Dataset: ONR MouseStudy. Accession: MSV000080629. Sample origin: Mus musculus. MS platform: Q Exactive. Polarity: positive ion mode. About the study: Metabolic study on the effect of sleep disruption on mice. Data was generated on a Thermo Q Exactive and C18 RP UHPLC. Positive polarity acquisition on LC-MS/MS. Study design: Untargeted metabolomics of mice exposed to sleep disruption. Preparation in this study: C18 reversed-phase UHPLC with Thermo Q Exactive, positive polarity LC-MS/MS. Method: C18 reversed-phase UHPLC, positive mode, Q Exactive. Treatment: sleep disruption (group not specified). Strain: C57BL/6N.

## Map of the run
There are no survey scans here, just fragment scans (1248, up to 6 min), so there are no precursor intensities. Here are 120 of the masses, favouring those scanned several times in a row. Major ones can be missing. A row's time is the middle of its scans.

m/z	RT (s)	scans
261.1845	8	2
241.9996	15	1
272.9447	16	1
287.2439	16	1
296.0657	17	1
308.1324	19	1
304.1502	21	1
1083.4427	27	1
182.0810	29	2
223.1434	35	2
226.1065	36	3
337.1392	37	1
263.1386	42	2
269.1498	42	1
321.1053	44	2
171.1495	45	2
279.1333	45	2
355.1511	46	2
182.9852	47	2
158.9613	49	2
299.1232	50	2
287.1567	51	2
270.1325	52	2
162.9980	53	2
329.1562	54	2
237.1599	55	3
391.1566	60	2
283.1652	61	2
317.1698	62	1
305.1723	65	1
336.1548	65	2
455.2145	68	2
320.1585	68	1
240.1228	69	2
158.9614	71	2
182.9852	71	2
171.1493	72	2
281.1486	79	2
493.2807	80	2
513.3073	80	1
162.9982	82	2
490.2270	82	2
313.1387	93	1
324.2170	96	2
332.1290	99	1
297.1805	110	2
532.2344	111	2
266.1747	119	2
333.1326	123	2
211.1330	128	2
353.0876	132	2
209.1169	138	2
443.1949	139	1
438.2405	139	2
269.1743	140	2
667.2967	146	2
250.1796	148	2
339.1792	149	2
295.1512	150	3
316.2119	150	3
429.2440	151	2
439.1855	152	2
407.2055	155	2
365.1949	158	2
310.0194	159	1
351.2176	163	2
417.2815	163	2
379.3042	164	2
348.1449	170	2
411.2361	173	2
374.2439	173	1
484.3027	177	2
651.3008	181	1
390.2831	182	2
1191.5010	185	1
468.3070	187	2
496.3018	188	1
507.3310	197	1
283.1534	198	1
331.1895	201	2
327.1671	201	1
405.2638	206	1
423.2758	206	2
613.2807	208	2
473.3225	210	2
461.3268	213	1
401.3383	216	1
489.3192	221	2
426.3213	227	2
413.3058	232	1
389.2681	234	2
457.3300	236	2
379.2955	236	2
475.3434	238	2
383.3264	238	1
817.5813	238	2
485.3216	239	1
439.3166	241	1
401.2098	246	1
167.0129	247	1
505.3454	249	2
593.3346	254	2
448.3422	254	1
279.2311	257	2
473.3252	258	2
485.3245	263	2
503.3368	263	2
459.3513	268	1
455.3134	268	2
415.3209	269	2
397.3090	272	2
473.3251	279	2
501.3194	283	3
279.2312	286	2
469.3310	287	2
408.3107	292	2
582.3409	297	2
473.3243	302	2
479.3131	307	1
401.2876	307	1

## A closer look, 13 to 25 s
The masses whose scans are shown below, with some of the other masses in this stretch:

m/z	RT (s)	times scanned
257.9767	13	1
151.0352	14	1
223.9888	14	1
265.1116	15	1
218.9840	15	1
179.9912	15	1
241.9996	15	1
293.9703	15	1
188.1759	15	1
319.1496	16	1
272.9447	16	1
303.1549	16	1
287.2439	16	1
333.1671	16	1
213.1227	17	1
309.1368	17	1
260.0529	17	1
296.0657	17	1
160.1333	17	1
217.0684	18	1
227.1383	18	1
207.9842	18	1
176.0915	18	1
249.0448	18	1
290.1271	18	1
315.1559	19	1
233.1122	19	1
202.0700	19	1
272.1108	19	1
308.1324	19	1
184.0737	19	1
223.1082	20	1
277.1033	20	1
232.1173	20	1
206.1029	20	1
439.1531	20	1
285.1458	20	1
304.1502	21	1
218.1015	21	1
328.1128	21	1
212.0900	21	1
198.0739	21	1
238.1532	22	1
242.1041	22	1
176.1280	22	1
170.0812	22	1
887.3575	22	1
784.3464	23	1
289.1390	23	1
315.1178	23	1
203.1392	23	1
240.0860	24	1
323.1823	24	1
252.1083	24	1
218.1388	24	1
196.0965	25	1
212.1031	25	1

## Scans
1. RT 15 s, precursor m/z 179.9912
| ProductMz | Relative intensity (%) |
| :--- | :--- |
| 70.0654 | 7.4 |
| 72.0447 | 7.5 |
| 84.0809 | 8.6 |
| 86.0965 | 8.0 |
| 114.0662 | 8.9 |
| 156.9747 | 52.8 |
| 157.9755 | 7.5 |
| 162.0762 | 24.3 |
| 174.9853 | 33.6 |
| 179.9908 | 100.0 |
Ion formula probably C5H3NNaO5+. Possibly formed in the source. Much of the strong signal is not assigned to this ion.

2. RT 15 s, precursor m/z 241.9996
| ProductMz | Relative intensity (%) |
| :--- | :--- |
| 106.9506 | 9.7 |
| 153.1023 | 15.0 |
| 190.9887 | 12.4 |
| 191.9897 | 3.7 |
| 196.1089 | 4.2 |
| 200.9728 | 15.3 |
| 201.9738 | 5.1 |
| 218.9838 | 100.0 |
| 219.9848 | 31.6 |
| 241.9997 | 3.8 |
Likely inorganic or metal-containing ion. Estimated probability 0.80.

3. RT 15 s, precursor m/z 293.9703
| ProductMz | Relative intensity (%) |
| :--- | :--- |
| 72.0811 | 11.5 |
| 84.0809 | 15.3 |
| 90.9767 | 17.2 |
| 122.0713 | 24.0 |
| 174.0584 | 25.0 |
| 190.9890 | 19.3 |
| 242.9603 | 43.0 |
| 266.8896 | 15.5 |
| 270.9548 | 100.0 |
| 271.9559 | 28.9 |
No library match. No formula scored well. Small ions: 84.0809 C5H10N+, 72.0811 C4H10N+. Often a marker: 84.0809 (lysine or pipecolate immonium); isomers are possible.

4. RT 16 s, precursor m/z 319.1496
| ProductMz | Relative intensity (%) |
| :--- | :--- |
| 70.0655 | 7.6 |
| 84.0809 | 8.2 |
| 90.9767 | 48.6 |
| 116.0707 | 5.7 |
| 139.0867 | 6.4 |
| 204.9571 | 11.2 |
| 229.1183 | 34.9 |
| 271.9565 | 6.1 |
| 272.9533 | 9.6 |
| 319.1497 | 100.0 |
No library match. No formula scored well. Precursor loses C6H12O6 to 139.0867, C8H13NO5 to 116.0707. Small ions: 116.0707 C5H10NO2+, 84.0809 C5H10N+, 70.0655 C4H8N+. Often a marker: 84.0809 (lysine or pipecolate immonium), 70.0655 (proline immonium); isomers are possible.

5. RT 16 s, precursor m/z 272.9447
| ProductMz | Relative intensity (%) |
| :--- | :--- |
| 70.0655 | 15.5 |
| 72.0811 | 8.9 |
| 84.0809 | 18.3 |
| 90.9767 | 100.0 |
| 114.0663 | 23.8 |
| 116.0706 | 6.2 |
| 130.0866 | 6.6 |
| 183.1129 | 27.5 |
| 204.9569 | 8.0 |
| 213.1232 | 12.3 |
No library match. No formula scored well. Small ions: 72.0811 C4H10N+, 70.0655 C4H8N+. Often a marker: 70.0655 (proline immonium); isomers are possible.

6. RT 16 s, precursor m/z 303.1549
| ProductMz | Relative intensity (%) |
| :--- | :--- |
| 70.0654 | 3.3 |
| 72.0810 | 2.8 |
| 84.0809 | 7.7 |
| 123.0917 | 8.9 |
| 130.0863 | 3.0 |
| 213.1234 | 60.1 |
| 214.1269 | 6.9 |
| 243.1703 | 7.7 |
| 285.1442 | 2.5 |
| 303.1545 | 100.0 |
Ion C13H23N2O6+, likely [M+H]+ of C13H22N2O6; structure open. This scan alone may not settle the call. Estimated probability 0.71.
Peak formulas, by exact mass:
m/z 70.0654 C4H8N+
m/z 72.0810 C4H10N+
m/z 84.0809 C5H10N+
m/z 123.0917 C7H11N2+
m/z 130.0863 C6H12NO2+
m/z 213.1234 C10H17N2O3+ (loss of C3H6O3)
m/z 285.1442 C13H21N2O5+ (loss of H2O)
m/z 303.1545 C13H23N2O6+ (precursor)

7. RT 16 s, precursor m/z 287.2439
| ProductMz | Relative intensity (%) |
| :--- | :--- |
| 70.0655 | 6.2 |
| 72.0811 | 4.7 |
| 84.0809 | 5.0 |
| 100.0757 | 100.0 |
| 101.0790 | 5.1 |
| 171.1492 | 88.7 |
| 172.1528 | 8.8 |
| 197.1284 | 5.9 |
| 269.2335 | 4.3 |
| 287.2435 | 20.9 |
[M+H]+ of C14H30N4O2, probably N1,N12-Diacetylspermine, CC(=O)NCCCNCCCCNCCCNC(C)=O. Estimated probability 0.72. Likely class: Carboximidic acids and derivatives.
Peak formulas, by exact mass:
m/z 70.0655 C4H8N+
m/z 72.0811 C4H10N+
m/z 84.0809 C5H10N+
m/z 100.0757 C5H10NO+
m/z 171.1492 C9H19N2O+
m/z 269.2335 C14H29N4O+ (loss of H2O)
m/z 287.2435 C14H31N4O2+ (precursor)
Structure candidates for C14H30N4O2 [M+H]+, most likely first:
N1,N12-Diacetylspermine, CC(=O)NCCCNCCCCNCCCNC(C)=O: 72%
none of these: 28%

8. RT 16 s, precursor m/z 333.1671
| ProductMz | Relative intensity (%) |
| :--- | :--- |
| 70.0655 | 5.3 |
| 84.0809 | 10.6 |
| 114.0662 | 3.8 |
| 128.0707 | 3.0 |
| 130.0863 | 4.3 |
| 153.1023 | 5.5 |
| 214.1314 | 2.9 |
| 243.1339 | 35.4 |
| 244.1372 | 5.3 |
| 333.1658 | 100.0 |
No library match. No formula scored well. Small ions: 84.0809 C5H10N+, 70.0655 C4H8N+. Often a marker: 84.0809 (lysine or pipecolate immonium), 70.0655 (proline immonium); isomers are possible.

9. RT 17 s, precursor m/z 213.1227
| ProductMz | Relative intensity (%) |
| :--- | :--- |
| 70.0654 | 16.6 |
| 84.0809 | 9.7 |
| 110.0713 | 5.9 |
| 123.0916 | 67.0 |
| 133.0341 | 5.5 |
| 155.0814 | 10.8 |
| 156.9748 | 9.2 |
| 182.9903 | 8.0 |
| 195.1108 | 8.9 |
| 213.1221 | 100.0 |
Ion formula C10H17N2O3+; adduct and structure open. Estimated probability 0.98.
Peak formulas, by exact mass:
m/z 70.0654 C4H8N+
m/z 84.0809 C5H10N+
m/z 123.0916 C7H11N2+ (loss of C3H6O3)
m/z 155.0814 C7H11N2O2+ (loss of C3H6O)
m/z 213.1221 C10H17N2O3+ (precursor)
Structure candidates for C10H16N2O3 [M+H]+, most likely first:
Pro-Pro, O=C(O)C1CCCN1C(=O)C1CCCN1: 24%
none of these: 76%

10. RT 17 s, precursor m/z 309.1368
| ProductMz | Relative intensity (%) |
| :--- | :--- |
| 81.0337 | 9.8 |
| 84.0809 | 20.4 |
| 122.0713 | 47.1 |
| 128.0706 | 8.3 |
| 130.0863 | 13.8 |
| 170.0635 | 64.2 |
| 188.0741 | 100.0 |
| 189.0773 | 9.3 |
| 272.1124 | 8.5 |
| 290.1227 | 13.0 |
[M]+ of C14H21N4O2S, probably Cc1ncc(C[n+]2c(CCO)sc(CCO)c2C)c(N)n1. Estimated probability 0.72.
Peak formulas, by exact mass:
m/z 81.0337 C5H5O+
m/z 84.0809 C5H10N+
m/z 122.0713 C6H8N3+
m/z 128.0706 C6H10NO2+
m/z 130.0863 C6H12NO2+
m/z 170.0635 C8H12NOS+
m/z 188.0741 C8H14NO2S+
Structure candidates for C14H21N4O2S [M]+, most likely first:
Cc1ncc(C[n+]2c(CCO)sc(CCO)c2C)c(N)n1: 72%
none of these: 28%

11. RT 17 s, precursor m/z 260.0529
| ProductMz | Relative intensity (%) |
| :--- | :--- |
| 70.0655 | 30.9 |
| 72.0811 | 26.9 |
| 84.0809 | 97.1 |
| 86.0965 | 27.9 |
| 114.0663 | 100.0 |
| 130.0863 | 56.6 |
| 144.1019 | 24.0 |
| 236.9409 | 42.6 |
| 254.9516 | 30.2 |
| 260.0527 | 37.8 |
Ion formula probably C8H15KNO6+. Another ion of the same compound would help confirm this. Estimated probability 0.72.
Peak formulas, by exact mass:
m/z 70.0655 C4H8N+
m/z 72.0811 C4H10N+
m/z 84.0809 C5H10N+
m/z 86.0965 C5H12N+
m/z 130.0863 C6H12NO2+
m/z 260.0527 C8H15KNO6+ (precursor)

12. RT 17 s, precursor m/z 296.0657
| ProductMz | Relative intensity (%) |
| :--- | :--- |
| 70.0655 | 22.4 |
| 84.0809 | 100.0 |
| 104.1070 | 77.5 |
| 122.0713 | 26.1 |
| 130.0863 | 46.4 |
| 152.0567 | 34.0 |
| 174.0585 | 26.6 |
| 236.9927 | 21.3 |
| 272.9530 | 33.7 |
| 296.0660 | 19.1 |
Tentatively Glycero-3-phosphocholine, C[N+](C)(C)CCOP(=O)([O-])OCC(O)CO (C8H20NO6P, [M+K]+). This scan alone may not settle the call. Estimated probability 0.54.
Peak formulas, by exact mass:
m/z 70.0655 C4H8N+
m/z 84.0809 C5H10N+
m/z 104.1070 C5H14NO+
m/z 130.0863 C6H12NO2+
m/z 236.9927 C5H11KO6P+ (loss of C3H9N)
m/z 296.0660 C8H20KNO6P+ (precursor)
Structure candidates for C8H20NO6P [M+K]+, most likely first:
Glycero-3-phosphocholine, C[N+](C)(C)CCOP(=O)([O-])OCC(O)CO: 54%
none of these: 46%

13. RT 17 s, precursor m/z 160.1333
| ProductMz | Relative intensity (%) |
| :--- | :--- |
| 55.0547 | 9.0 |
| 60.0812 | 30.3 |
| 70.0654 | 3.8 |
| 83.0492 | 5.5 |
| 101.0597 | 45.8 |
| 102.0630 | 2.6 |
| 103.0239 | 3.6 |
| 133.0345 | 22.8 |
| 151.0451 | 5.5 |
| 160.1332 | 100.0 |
Ion formula C8H18NO2+; adduct and structure open. Estimated probability 1.00.
Peak formulas, by exact mass:
m/z 55.0547 C4H7+
m/z 60.0812 C3H10N+
m/z 70.0654 C4H8N+ (loss of C4H10O2)
m/z 83.0492 C5H7O+
m/z 101.0597 C5H9O2+ (loss of C3H9N)
m/z 160.1332 C8H18NO2+ (precursor)

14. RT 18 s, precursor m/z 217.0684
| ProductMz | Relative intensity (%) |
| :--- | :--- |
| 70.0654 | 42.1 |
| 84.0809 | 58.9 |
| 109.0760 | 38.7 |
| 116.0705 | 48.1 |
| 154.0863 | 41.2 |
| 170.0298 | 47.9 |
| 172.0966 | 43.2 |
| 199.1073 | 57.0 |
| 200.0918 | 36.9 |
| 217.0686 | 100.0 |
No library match. No formula scored well. Small ions: 109.0760 C6H9N2+, 70.0654 C4H8N+. Often a marker: 70.0654 (proline immonium); isomers are possible.

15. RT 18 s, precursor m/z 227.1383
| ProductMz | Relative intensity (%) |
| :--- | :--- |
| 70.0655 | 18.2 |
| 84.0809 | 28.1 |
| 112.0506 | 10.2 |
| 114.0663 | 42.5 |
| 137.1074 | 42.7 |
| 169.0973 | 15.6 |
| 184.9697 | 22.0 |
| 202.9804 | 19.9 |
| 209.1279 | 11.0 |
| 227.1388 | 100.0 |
Ion formula C11H19N2O3+; adduct and structure open. This scan alone may not settle the call.

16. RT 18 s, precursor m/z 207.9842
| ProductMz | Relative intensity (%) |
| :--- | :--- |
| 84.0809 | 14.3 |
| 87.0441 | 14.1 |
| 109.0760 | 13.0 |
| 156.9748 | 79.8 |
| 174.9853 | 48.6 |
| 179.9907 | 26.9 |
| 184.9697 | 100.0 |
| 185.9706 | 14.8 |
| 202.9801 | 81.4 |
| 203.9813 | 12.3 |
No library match. No formula scored well.

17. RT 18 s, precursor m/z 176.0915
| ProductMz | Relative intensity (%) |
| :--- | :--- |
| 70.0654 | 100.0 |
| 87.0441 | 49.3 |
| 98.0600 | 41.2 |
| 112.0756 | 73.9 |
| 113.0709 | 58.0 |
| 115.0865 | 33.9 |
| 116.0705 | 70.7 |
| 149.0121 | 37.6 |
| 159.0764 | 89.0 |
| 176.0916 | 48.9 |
Ion C7H14NO4+, likely [M+H]+ of C7H13NO4; structure open. Estimated probability 0.97.
Peak formulas, by exact mass:
m/z 70.0654 C4H8N+
m/z 87.0441 C4H7O2+ (loss of C3H7NO2)
m/z 98.0600 C5H8NO+ (loss of C2H6O3)
m/z 112.0756 C6H10NO+ (loss of CH2O2 + H2O)
m/z 116.0705 C5H10NO2+ (loss of C2H4O2)
m/z 176.0916 C7H14NO4+ (precursor)
Structure candidates for C7H13NO4 [M+H]+, most likely first:
CC(CC(=O)O)NC(C)C(=O)O: 24%
Spermidic acid, O=C(O)CCCNCCC(=O)O: 11%
none of these: 65%

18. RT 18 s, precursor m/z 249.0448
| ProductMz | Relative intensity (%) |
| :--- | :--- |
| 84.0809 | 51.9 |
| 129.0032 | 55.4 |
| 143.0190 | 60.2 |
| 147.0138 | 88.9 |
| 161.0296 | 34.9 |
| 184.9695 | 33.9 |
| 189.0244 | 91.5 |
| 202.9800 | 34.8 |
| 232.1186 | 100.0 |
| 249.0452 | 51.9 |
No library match. No formula scored well. Precursor loses C2H4O2 to 189.0244.

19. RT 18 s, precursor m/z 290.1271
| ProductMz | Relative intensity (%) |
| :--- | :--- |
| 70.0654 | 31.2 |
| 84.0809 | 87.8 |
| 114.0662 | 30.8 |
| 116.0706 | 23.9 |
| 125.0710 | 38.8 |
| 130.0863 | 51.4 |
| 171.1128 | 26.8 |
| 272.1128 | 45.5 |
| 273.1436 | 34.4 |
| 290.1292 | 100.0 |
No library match. No formula scored well. Small ions: 116.0706 C5H10NO2+, 84.0809 C5H10N+, 70.0654 C4H8N+. Often a marker: 84.0809 (lysine or pipecolate immonium), 70.0654 (proline immonium); isomers are possible.

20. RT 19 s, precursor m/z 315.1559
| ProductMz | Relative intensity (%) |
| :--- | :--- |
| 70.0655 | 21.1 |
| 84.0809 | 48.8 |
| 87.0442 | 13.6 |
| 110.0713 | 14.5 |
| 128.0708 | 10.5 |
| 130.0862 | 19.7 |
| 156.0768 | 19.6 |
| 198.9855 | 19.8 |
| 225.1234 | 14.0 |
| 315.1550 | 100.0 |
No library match. No formula scored well. Small ions: 87.0442 C4H7O2+, 84.0809 C5H10N+, 70.0655 C4H8N+. Often a marker: 84.0809 (lysine or pipecolate immonium), 70.0655 (proline immonium); isomers are possible.

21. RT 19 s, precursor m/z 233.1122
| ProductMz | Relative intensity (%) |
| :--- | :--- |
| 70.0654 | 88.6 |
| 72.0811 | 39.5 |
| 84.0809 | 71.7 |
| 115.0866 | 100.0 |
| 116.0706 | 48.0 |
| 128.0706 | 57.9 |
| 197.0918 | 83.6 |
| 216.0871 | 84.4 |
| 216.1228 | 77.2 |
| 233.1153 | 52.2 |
Tentatively N2-Succinyl-ornithine, NCCCC(NC(=O)CCC(=O)O)C(=O)O (C9H16N2O5, [M+H]+). Estimated probability 0.63.
Peak formulas, by exact mass:
m/z 70.0654 C4H8N+
m/z 72.0811 C4H10N+
m/z 84.0809 C5H10N+
m/z 115.0866 C5H11N2O+
m/z 116.0706 C5H10NO2+
m/z 128.0706 C6H10NO2+
m/z 197.0918 C9H13N2O3+ (loss of 2 H2O)
m/z 216.0871 C9H14NO5+ (loss of NH3)
m/z 233.1153 C9H17N2O5+ (precursor)
Structure candidates for C9H16N2O5 [M+H]+, most likely first:
N2-Succinyl-ornithine, NCCCC(NC(=O)CCC(=O)O)C(=O)O: 63%
none of these: 37%

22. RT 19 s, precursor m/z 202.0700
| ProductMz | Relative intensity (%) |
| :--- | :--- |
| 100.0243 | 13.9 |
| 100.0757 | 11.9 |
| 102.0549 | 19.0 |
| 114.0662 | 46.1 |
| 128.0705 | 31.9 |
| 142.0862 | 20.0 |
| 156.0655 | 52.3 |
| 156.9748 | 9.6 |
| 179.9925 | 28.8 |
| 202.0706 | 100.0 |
Ion C8H12NO5+, likely [M+H]+ of C8H11NO5; structure open. Estimated probability 0.75.
Peak formulas, by exact mass:
m/z 100.0757 C5H10NO+
m/z 102.0549 C4H8NO2+
m/z 128.0705 C6H10NO2+ (loss of C2H2O3)
m/z 156.0655 C7H10NO3+ (loss of CH2O2)
m/z 202.0706 C8H12NO5+ (precursor)

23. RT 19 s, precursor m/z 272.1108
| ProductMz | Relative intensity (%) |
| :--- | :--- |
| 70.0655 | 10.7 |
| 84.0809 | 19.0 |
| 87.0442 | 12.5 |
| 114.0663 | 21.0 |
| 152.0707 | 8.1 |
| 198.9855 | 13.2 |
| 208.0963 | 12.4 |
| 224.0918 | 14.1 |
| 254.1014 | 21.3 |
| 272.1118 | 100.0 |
Ion formula C10H19NNaO6+; adduct and structure open. Another ion of the same compound would help confirm this. Estimated probability 0.92.
Peak formulas, by exact mass:
m/z 70.0655 C4H8N+
m/z 84.0809 C5H10N+
m/z 87.0442 C4H7O2+
m/z 152.0707 C8H10NO2+
m/z 254.1014 C10H17NNaO5+ (loss of H2O)
m/z 272.1118 C10H19NNaO6+ (precursor)

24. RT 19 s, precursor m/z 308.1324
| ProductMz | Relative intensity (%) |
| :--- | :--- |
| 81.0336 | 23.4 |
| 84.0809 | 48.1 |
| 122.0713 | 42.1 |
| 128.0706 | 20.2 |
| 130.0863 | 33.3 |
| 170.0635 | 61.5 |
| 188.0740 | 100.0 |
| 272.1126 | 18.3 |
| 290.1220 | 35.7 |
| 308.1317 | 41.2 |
Ion formula probably C12H22NO8+. This spectrum alone may not be enough to confirm it.

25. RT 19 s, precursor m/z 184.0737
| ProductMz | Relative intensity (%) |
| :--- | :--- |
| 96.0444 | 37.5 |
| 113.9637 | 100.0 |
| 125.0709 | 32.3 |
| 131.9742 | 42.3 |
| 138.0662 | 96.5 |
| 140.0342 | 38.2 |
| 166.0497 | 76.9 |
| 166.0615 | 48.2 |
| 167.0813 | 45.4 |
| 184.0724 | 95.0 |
Ion formula probably C5H15NO4P+. This spectrum alone may not be enough to confirm it.

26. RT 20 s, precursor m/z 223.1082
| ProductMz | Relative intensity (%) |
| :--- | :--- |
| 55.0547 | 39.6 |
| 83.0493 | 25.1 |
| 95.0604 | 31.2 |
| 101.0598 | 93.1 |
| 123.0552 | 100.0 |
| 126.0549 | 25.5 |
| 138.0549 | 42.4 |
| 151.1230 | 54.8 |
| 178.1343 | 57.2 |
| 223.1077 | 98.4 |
Ion formula probably C11H15N2O3+. Estimated probability 0.53.
Peak formulas, by exact mass:
m/z 55.0547 C4H7+
m/z 83.0493 C5H7O+
m/z 95.0604 C5H7N2+
m/z 101.0598 C5H9O2+
m/z 123.0552 C6H7N2O+
m/z 126.0549 C6H8NO2+ (loss of C5H7NO)
m/z 138.0549 C7H8NO2+ (loss of C4H7NO)
m/z 151.1230 C9H15N2+ (loss of C2O3)
m/z 223.1077 C11H15N2O3+ (precursor)

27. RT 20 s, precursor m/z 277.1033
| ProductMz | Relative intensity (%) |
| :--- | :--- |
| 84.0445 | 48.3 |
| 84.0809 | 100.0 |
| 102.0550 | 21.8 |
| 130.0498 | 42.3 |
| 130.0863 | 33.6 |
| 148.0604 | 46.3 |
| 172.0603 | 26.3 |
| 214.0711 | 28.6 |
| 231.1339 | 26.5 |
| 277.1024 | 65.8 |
Tentatively .gamma.-Glutamyl-L-glutamic Acid, NC(CCC(=O)NC(CCC(=O)O)C(=O)O)C(=O)O or a related isomer (C10H16N2O7, [M+H]+). Estimated probability 0.68.
Peak formulas, by exact mass:
m/z 84.0445 C4H6NO+
m/z 84.0809 C5H10N+
m/z 102.0550 C4H8NO2+
m/z 130.0498 C5H8NO3+
m/z 130.0863 C6H12NO2+
m/z 148.0604 C5H10NO4+
m/z 172.0603 C7H10NO4+
m/z 214.0711 C9H12NO5+ (loss of CH5NO2)
m/z 277.1024 C10H17N2O7+ (precursor)
Structure candidates for C10H16N2O7 [M+H]+, most likely first:
.gamma.-Glutamyl-L-glutamic Acid, NC(CCC(=O)NC(CCC(=O)O)C(=O)O)C(=O)O: 35%
Glu-glu, NC(CCC(=O)O)C(=O)NC(CCC(=O)O)C(=O)O: 6%
2-[(4-amino-1-carboxy-4-oxobutyl)amino]pentanedioic acid, NC(=O)CCC(NC(CCC(=O)O)C(=O)O)C(=O)O: 4%
none of these: 55%

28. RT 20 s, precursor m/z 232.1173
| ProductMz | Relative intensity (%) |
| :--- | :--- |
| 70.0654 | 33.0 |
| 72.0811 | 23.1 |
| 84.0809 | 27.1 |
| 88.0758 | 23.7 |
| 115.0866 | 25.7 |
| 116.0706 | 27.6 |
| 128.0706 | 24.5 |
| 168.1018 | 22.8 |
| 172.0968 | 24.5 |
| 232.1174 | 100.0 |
Ion C10H18NO5+, likely [M+H]+ of C10H17NO5; structure open. Estimated probability 0.84. Likely class: Carboxylic acids and derivatives.
Peak formulas, by exact mass:
m/z 70.0654 C4H8N+
m/z 72.0811 C4H10N+
m/z 84.0809 C5H10N+
m/z 88.0758 C4H10NO+
m/z 116.0706 C5H10NO2+
m/z 128.0706 C6H10NO2+
m/z 168.1018 C9H14NO2+ (loss of CH2O2 + H2O)
m/z 172.0968 C8H14NO3+ (loss of C2H4O2)
m/z 232.1174 C10H18NO5+ (precursor)

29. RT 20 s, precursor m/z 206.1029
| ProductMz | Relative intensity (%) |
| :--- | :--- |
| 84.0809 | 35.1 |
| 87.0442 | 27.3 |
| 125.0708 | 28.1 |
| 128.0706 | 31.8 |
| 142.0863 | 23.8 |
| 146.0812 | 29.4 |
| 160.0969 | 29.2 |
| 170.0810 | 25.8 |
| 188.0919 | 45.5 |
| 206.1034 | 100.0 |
Ion formula probably C8H16NO5+. Estimated probability 0.83.
Peak formulas, by exact mass:
m/z 84.0809 C5H10N+
m/z 87.0442 C4H7O2+
m/z 128.0706 C6H10NO2+ (loss of C2H6O3)
m/z 142.0863 C7H12NO2+ (loss of CH2O2 + H2O)
m/z 146.0812 C6H12NO3+ (loss of C2H4O2)
m/z 160.0969 C7H14NO3+ (loss of CH2O2)
m/z 170.0810 C8H12NO3+ (loss of 2 H2O)
m/z 188.0919 C8H14NO4+ (loss of H2O)
m/z 206.1034 C8H16NO5+ (precursor)
Structure candidates, most likely first:
N-(1,3,4,5,6-pentahydroxyhexan-2-yl)acetamide, CC(=O)NC(CO)C(O)C(O)C(O)CO as [M+H-H2O]+: 14%
CC(=O)OC1C(C)OC(O)C(N)C1O as [M+H]+: 5%
2-(Acetylamino)-2,6-Dideoxy-Alpha-Galactopyranose, CC(=O)NC1C(O)OC(C)C(O)C1O as [M+H]+: 5%
none of these: 76%

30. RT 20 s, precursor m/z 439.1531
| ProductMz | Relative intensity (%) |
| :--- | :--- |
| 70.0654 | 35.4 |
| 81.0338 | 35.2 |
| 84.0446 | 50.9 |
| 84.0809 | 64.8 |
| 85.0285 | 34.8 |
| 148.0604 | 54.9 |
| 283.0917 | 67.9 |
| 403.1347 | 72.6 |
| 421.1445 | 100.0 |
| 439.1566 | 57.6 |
Ion formula probably C16H27N2O12+. Estimated probability 0.50.
Peak formulas, by exact mass:
m/z 70.0654 C4H8N+
m/z 81.0338 C5H5O+
m/z 84.0446 C4H6NO+
m/z 84.0809 C5H10N+
m/z 85.0285 C4H5O2+
m/z 148.0604 C5H10NO4+
m/z 403.1347 C16H23N2O10+ (loss of 2 H2O)
m/z 421.1445 C16H25N2O11+ (loss of H2O)
m/z 439.1566 C16H27N2O12+ (precursor)

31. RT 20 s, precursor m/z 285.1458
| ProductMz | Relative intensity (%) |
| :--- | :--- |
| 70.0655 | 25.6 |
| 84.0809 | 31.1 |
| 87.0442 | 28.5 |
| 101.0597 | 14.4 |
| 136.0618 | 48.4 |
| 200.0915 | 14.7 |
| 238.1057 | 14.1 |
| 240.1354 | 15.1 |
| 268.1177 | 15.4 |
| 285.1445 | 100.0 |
Ion formula probably C13H21N2O5+. This scan alone may not settle the call. Estimated probability 0.73.
Peak formulas, by exact mass:
m/z 70.0655 C4H8N+
m/z 84.0809 C5H10N+
m/z 87.0442 C4H7O2+
m/z 101.0597 C5H9O2+
m/z 200.0915 C9H14NO4+ (loss of C4H7NO)
m/z 238.1057 C12H16NO4+ (loss of CH5NO)
m/z 268.1177 C13H18NO5+ (loss of NH3)
m/z 285.1445 C13H21N2O5+ (precursor)

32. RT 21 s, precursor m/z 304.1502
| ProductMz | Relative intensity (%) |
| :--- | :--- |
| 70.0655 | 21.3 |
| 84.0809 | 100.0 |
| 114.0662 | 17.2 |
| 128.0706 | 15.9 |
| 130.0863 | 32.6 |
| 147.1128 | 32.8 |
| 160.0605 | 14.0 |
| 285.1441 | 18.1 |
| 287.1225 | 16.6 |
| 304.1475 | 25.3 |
Ion C12H22N3O6+, likely [M+H]+ of C12H21N3O6; structure open. Estimated probability 0.96.
Peak formulas, by exact mass:
m/z 70.0655 C4H8N+
m/z 84.0809 C5H10N+
m/z 114.0662 C4H8N3O+
m/z 128.0706 C6H10NO2+
m/z 130.0863 C6H12NO2+
m/z 147.1128 C6H15N2O2+
m/z 160.0605 C6H10NO4+
m/z 287.1225 C12H19N2O6+ (loss of NH3)
m/z 304.1475 C12H22N3O6+ (precursor)

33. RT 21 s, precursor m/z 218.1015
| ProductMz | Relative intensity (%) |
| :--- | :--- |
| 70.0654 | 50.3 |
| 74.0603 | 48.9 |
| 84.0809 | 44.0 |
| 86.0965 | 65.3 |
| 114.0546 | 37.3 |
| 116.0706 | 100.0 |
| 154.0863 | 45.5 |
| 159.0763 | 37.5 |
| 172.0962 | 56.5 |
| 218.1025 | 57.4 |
Ion C9H16NO5+, likely [M+H]+ of C9H15NO5; structure open. Estimated probability 0.95.
Peak formulas, by exact mass:
m/z 70.0654 C4H8N+
m/z 74.0603 C3H8NO+
m/z 84.0809 C5H10N+
m/z 86.0965 C5H12N+
m/z 114.0546 C5H8NO2+
m/z 116.0706 C5H10NO2+
m/z 154.0863 C8H12NO2+ (loss of CH2O2 + H2O)
m/z 172.0962 C8H14NO3+ (loss of CH2O2)
m/z 218.1025 C9H16NO5+ (precursor)

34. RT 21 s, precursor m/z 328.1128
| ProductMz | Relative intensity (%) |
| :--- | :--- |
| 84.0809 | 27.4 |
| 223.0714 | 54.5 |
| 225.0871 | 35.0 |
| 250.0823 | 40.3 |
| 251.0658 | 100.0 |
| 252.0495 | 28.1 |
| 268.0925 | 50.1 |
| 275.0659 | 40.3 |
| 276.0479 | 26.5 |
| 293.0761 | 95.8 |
Likely metal adduct ion. Estimated probability 0.56.

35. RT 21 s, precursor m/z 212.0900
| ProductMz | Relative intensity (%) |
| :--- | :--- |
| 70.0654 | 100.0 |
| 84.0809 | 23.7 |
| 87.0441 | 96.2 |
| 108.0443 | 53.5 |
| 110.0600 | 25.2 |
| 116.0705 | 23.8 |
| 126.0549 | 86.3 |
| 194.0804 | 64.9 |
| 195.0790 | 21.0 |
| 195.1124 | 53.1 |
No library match. No formula scored well. Precursor loses H2O to 194.0804. Small ions: 116.0705 C5H10NO2+, 87.0441 C4H7O2+, 84.0809 C5H10N+, 70.0654 C4H8N+. Often a marker: 84.0809 (lysine or pipecolate immonium), 70.0654 (proline immonium); isomers are possible.

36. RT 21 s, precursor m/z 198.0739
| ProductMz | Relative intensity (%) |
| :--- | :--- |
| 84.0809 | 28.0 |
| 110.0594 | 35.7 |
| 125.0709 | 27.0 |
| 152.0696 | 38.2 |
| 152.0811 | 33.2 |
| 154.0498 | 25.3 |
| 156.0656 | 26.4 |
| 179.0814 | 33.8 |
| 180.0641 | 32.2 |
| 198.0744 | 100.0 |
Appears at about the same time as scan 17, and together they fit one molecule, C7H13NO4, as [M+H]+ there and [M+Na]+ here. So this ion is probably C7H13NNaO4+.

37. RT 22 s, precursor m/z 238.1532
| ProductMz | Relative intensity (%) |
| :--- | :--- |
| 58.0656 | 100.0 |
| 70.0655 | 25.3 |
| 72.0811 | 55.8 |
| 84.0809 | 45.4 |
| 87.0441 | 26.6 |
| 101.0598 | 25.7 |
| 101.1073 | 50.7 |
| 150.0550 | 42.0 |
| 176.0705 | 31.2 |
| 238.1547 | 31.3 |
Ion formula C12H20N3O2+; adduct and structure open. Estimated probability 0.92.
Peak formulas, by exact mass:
m/z 58.0656 C3H8N+
m/z 70.0655 C4H8N+
m/z 72.0811 C4H10N+
m/z 84.0809 C5H10N+
m/z 87.0441 C4H7O2+
m/z 101.0598 C5H9O2+
m/z 101.1073 C5H13N2+
m/z 150.0550 C8H8NO2+ (loss of C4H12N2)
m/z 238.1547 C12H20N3O2+ (precursor)

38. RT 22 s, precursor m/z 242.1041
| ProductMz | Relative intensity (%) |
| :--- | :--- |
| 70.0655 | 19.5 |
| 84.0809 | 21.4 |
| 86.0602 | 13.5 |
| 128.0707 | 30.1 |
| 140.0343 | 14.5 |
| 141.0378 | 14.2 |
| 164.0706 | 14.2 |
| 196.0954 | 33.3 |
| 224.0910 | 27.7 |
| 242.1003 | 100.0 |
Ion C11H16NO5+, likely [M+H]+ of C11H15NO5; structure open. Estimated probability 0.76.
Peak formulas, by exact mass:
m/z 70.0655 C4H8N+
m/z 84.0809 C5H10N+
m/z 86.0602 C4H8NO+
m/z 128.0707 C6H10NO2+
m/z 140.0343 C6H6NO3+
m/z 164.0706 C9H10NO2+ (loss of C2H6O3)
m/z 224.0910 C11H14NO4+ (loss of H2O)
m/z 242.1003 C11H16NO5+ (precursor)

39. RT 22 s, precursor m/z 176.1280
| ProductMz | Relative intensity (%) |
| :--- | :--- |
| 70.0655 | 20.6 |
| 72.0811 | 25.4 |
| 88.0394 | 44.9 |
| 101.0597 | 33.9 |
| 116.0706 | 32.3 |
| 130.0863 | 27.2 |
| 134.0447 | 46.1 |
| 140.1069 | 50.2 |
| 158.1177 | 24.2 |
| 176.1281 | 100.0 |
Ion C8H18NO3+, likely [M+H]+ of C8H17NO3; structure open. Estimated probability 0.94.
Peak formulas, by exact mass:
m/z 70.0655 C4H8N+
m/z 72.0811 C4H10N+
m/z 88.0394 C3H6NO2+ (loss of C5H12O)
m/z 101.0597 C5H9O2+ (loss of C3H9NO)
m/z 116.0706 C5H10NO2+ (loss of C3H8O)
m/z 130.0863 C6H12NO2+ (loss of C2H6O)
m/z 140.1069 C8H14NO+ (loss of 2 H2O)
m/z 158.1177 C8H16NO2+ (loss of H2O)
m/z 176.1281 C8H18NO3+ (precursor)
Structure candidates for C8H17NO3 [M+H]+, most likely first:
5-(2-hydroxypropylamino)pentanoic acid, CC(O)CNCCCCC(=O)O: 33%
5-(1-hydroxypropan-2-ylamino)pentanoic acid, CC(CO)NCCCCC(=O)O: 6%
none of these: 61%

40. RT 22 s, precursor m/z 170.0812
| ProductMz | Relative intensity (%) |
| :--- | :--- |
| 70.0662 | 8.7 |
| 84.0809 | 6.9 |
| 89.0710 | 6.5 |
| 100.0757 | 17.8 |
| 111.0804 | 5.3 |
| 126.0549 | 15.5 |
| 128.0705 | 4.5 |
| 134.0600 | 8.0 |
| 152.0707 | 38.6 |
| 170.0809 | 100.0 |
Ion formula C8H12NO3+; adduct and structure open. Estimated probability 1.00.
Peak formulas, by exact mass:
m/z 70.0662 C4H8N+
m/z 84.0809 C5H10N+ (loss of C3H2O3)
m/z 100.0757 C5H10NO+ (loss of C3H2O2)
m/z 111.0804 C7H11O+ (loss of CHNO2)
m/z 126.0549 C6H8NO2+ (loss of C2H4O)
m/z 128.0705 C6H10NO2+ (loss of C2H2O)
m/z 134.0600 C8H8NO+ (loss of 2 H2O)
m/z 152.0707 C8H10NO2+ (loss of H2O)
m/z 170.0809 C8H12NO3+ (precursor)

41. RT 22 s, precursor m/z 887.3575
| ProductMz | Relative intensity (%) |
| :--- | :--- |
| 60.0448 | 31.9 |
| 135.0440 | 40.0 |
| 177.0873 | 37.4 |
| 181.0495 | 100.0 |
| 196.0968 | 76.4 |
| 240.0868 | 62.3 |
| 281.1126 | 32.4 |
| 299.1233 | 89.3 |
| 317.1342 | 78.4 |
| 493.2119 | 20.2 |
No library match. No formula scored well. Small ions: 60.0448 C2H6NO+.

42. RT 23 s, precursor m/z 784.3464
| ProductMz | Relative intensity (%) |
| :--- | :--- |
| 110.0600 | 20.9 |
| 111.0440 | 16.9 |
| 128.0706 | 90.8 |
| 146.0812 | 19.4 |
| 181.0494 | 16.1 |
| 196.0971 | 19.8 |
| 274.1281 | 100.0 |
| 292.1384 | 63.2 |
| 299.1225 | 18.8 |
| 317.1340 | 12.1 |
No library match. No formula scored well. Small ions: 146.0812 C6H12NO3+.

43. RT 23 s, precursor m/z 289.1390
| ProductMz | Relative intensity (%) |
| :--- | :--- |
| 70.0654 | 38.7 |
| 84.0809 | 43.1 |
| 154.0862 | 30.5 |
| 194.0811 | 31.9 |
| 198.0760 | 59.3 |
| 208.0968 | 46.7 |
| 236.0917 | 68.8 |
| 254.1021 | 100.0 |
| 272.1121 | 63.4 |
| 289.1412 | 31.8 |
Ion C12H21N2O6+, likely [M+H]+ of C12H20N2O6; structure open. Estimated probability 0.73.
Peak formulas, by exact mass:
m/z 70.0654 C4H8N+
m/z 84.0809 C5H10N+
m/z 154.0862 C8H12NO2+
m/z 194.0811 C10H12NO3+
m/z 198.0760 C9H12NO4+ (loss of C3H9NO2)
m/z 208.0968 C11H14NO3+
m/z 236.0917 C12H14NO4+ (loss of 2 H2O + NH3)
m/z 254.1021 C12H16NO5+ (loss of H2O + NH3)
m/z 272.1121 C12H18NO6+ (loss of NH3)
m/z 289.1412 C12H21N2O6+ (precursor)

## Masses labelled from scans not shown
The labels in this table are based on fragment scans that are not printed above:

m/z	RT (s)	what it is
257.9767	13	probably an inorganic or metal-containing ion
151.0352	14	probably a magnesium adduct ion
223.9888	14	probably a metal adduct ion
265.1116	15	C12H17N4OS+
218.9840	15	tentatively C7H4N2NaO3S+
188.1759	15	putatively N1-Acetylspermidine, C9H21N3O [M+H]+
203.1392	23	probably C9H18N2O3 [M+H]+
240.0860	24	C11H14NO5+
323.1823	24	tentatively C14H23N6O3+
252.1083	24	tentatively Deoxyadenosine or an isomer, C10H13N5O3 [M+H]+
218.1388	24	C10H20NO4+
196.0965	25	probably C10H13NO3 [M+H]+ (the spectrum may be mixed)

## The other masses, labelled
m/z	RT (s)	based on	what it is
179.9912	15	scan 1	tentatively C5H3NNaO5+ (the spectrum may be mixed)
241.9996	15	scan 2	probably an inorganic or metal-containing ion
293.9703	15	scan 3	no label
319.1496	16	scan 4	no label
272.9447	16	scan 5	no label
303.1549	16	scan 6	probably C13H22N2O6 [M+H]+
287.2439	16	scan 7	likely N1,N12-Diacetylspermine, C14H30N4O2 [M+H]+
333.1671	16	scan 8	no label
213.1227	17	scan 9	C10H17N2O3+
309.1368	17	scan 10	likely Cc1ncc(C[n+]2c(CCO)sc(CCO)c2C)c(N)n1, C14H21N4O2S [M]+
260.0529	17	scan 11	tentatively C8H15KNO6+
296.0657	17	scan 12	tentatively Glycero-3-phosphocholine, C8H20NO6P [M+K]+
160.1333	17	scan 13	C8H18NO2+
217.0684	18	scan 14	no label
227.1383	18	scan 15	probably C11H19N2O3+
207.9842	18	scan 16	no label
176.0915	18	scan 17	probably C7H13NO4 [M+H]+
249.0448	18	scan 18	no label
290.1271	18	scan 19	no label
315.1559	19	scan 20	no label
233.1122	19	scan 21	tentatively N2-Succinyl-ornithine, C9H16N2O5 [M+H]+
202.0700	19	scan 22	probably C8H11NO5 [M+H]+
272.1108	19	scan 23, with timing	probably C10H19NNaO6+, though it may just be [M+H-NH3]+ of the molecule that gives 289.1390 (C12H20N2O6)
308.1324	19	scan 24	tentatively C12H22NO8+
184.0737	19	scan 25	tentatively C5H15NO4P+
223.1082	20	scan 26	tentatively C11H15N2O3+
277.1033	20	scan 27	tentatively .gamma.-Glutamyl-L-glutamic Acid or an isomer, C10H16N2O7 [M+H]+
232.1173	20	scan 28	probably C10H17NO5 [M+H]+
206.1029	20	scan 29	tentatively C8H16NO5+
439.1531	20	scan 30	tentatively C16H27N2O12+
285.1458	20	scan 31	tentatively C13H21N2O5+
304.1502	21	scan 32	probably C12H21N3O6 [M+H]+
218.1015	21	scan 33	probably C9H15NO5 [M+H]+
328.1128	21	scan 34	probably a metal adduct ion
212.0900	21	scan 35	no label
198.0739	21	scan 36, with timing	probably [M+Na]+ of the molecule that gives 176.0915 (C7H13NO4)
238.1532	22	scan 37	C12H20N3O2+
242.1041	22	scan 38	probably C11H15NO5 [M+H]+
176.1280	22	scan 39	probably C8H17NO3 [M+H]+
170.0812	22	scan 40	C8H12NO3+
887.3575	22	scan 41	no label
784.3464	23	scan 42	no label
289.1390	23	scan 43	probably C12H20N2O6 [M+H]+
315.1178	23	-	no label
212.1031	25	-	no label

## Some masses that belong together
- At 18 s, 2 masses probably come from one molecule, C7H13NO4: 176.0915 [M+H]+ and 198.0739 [M+Na]+.